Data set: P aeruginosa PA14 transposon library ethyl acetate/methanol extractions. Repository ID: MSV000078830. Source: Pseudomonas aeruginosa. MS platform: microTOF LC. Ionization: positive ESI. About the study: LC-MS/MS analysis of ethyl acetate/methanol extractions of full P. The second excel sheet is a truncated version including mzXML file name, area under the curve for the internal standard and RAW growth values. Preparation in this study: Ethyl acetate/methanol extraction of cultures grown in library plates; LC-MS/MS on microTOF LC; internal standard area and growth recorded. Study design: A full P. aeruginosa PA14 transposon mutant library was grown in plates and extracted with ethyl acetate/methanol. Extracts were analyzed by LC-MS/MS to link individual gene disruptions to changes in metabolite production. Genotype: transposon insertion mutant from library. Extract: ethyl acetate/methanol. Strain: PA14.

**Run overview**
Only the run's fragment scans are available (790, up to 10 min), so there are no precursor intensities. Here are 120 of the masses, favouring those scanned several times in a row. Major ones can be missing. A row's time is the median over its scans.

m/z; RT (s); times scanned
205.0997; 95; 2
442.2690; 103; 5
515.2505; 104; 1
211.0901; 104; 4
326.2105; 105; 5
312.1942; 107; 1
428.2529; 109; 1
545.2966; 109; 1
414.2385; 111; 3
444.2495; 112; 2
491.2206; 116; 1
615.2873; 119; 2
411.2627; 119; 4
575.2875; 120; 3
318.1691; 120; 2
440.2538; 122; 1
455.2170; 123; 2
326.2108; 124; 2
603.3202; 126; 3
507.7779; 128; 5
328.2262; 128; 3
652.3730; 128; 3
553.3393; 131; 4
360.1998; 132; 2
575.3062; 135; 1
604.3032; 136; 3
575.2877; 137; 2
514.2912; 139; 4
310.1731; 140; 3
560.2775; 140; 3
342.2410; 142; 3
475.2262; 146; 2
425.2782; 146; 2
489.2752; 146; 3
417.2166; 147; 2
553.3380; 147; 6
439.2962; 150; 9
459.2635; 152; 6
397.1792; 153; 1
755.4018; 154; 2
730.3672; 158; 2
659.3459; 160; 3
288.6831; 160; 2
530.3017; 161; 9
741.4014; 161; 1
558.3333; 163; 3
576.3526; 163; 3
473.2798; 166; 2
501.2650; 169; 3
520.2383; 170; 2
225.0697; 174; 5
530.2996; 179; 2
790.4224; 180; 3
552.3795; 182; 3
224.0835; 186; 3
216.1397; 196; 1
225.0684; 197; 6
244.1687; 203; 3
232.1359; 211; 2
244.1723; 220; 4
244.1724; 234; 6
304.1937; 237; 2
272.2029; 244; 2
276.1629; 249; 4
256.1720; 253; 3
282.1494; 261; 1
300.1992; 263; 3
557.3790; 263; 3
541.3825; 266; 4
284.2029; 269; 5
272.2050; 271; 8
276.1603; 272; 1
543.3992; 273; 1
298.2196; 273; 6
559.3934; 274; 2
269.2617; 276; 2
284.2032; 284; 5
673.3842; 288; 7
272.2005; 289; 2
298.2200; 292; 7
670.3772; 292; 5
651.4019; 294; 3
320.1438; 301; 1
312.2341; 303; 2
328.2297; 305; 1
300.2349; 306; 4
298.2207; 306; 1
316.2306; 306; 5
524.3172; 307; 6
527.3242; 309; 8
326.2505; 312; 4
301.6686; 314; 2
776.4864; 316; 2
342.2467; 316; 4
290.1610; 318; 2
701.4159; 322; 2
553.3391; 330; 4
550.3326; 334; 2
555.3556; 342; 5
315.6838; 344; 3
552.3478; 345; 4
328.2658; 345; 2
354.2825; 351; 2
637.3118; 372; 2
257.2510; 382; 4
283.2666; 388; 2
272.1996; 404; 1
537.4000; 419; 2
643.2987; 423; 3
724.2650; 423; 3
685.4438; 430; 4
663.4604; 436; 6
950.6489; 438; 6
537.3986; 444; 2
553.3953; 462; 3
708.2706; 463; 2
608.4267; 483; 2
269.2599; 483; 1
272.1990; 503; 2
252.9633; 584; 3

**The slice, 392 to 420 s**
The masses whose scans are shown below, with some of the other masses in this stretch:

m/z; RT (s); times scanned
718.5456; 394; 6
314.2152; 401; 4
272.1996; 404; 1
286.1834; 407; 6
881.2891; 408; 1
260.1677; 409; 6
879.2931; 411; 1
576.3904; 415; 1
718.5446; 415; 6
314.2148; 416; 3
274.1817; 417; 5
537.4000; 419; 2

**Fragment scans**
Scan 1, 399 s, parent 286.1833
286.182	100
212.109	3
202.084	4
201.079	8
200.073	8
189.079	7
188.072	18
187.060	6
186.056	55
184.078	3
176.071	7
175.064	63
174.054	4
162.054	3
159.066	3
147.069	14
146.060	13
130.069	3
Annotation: Reads as calcium adduct ion (CaC15H29NNa+).

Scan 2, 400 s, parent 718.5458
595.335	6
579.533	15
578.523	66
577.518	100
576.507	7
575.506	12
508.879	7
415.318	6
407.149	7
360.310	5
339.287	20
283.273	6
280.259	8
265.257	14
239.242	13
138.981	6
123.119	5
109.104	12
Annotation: Composition C39H77NO8P+; not identified further. This scan alone may not settle the call.
Peaks:
578.523: C33H73NO4P+
577.518: C37H69O4+
576.507: C33H71NO4P+
575.506: C37H67O4+
360.310: C20H42NO4+
339.287: C21H39O3+
123.119: C9H15+

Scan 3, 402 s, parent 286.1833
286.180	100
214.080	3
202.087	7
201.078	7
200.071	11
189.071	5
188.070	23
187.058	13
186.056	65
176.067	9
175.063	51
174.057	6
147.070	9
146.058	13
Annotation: Reads as calcium adduct ion (CaC15H29NNa+).

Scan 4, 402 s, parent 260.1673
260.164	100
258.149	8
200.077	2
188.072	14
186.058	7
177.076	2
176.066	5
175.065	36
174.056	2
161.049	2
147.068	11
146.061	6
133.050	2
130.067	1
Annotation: C16H22NO2+; most likely C16H21NO2 as [M+H]+. No structure assigned.
Chance of each structure for C16H21NO2 [M+H]+:
2-heptyl-3-hydroxy-4(1H)-Quinolone, CCCCCCCc1nc2ccccc2c(O)c1O (0.38)
none of these (0.62)
Peaks:
260.164: C16H22NO2+ (precursor)
188.072: C11H10NO2+
174.056: C10H8NO2+
146.061: C9H8NO+
130.067: C9H8N+

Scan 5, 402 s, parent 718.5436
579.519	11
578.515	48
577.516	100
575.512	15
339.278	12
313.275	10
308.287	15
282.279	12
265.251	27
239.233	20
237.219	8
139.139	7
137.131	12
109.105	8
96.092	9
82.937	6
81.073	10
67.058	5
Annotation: Probably PE 34:1, C39H76NO8P, as [M+H]+.
Peaks:
578.515: C36H68NO4+
577.516: C37H69O4+
313.275: C19H37O3+
282.279: C18H36NO+
265.251: C18H33O+
237.219: C16H29O+
137.131: C10H17+

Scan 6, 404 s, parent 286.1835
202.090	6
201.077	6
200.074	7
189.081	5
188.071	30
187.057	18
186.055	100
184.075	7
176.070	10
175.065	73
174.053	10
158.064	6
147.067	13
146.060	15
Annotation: Reads as calcium adduct ion (CaC15H29NNa+).

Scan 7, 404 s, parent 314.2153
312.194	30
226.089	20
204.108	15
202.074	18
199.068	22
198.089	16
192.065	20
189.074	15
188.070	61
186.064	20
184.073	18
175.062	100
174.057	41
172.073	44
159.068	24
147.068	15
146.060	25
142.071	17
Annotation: Best ion formula, uncertain: C20H28NO2+. This scan alone may not settle the call.

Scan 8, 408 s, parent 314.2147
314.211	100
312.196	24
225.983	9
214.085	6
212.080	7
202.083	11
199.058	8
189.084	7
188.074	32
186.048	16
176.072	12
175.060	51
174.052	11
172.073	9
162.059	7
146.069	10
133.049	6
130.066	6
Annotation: Best ion formula, uncertain: C20H28NO2+. This scan alone may not settle the call.

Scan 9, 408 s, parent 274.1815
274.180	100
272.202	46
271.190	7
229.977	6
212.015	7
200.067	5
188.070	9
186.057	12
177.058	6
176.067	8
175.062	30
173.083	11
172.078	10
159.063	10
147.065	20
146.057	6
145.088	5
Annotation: Best ion formula, uncertain: C17H24NO2+. This scan alone may not settle the call.

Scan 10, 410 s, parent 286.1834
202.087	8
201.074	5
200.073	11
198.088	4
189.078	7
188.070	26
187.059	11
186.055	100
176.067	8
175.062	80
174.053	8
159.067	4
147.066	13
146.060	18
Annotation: Reads as calcium adduct ion (CaC15H29NNa+).

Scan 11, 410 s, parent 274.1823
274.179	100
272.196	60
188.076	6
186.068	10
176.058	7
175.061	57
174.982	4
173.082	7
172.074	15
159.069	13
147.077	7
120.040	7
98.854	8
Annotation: C17H24NO2+; most likely C17H23NO2 as [M+H]+. No structure assigned.
Chance of each structure for C17H23NO2 [M+H]+:
1-hydroxy-2-octylquinolin-4-one, CCCCCCCCc1cc(=O)c2ccccc2n1O (0.11)
3-hydroxy-2-octyl-1H-quinolin-4-one, CCCCCCCCc1nc2ccccc2c(O)c1O (in silico) (0.11)
2-heptyl-1-methoxy-4(1H)-quinolinone, CCCCCCCc1cc(=O)c2ccccc2n1OC (0.07)
CCCCCCCc1[nH]c2ccccc2c(=O)c1OC (in silico) (0.03)
none of these (0.68)
Peaks:
274.179: C17H24NO2+ (precursor)
172.074: C11H10NO+

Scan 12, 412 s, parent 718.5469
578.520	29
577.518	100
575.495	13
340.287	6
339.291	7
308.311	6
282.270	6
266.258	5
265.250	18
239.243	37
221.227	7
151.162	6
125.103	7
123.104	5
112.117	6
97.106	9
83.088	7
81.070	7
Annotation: Best ion formula, uncertain: C39H77NO8P+. This scan alone may not settle the call.
Peaks:
577.518: C37H69O4+
340.287: C20H38NO3+
339.291: C21H39O3+
265.250: C18H33O+
221.227: C16H29+
81.070: C6H9+

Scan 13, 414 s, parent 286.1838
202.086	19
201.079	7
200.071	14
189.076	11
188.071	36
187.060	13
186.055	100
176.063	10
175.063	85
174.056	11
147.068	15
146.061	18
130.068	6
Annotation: Reads as calcium adduct ion (CaC15H29NNa+).

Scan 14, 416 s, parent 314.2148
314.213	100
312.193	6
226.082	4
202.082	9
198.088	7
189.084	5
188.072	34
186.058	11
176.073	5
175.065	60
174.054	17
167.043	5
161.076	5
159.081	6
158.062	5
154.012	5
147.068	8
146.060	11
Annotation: Likely metal adduct ion.

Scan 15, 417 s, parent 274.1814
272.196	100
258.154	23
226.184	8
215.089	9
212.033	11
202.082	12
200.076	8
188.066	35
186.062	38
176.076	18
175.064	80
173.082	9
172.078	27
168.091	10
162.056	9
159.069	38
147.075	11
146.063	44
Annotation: Best ion formula, uncertain: C17H24NO2+.

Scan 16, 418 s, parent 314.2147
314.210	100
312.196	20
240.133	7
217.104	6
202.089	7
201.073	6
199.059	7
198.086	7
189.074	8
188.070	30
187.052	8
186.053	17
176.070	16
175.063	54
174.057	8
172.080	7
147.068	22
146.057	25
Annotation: Likely metal adduct ion.

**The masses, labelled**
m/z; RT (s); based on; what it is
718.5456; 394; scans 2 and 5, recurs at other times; likely PE 34:1, C39H76NO8P [M+H]+ (perhaps background, or a peak's tail)
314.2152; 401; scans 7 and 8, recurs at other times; tentatively C20H28NO2+ (perhaps background, or a peak's tail)
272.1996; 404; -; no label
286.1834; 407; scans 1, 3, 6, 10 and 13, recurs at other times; probably a calcium adduct ion (perhaps background, or a peak's tail)
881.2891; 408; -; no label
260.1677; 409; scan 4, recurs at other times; probably C16H21NO2 [M+H]+ (perhaps background, or a peak's tail)
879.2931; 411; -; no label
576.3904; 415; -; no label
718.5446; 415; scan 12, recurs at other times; tentatively C39H77NO8P+ (perhaps background, or a peak's tail)
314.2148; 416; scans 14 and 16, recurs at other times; probably a metal adduct ion (perhaps background, or a peak's tail)
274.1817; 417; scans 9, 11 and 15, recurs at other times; probably C17H23NO2 [M+H]+ (perhaps background, or a peak's tail)
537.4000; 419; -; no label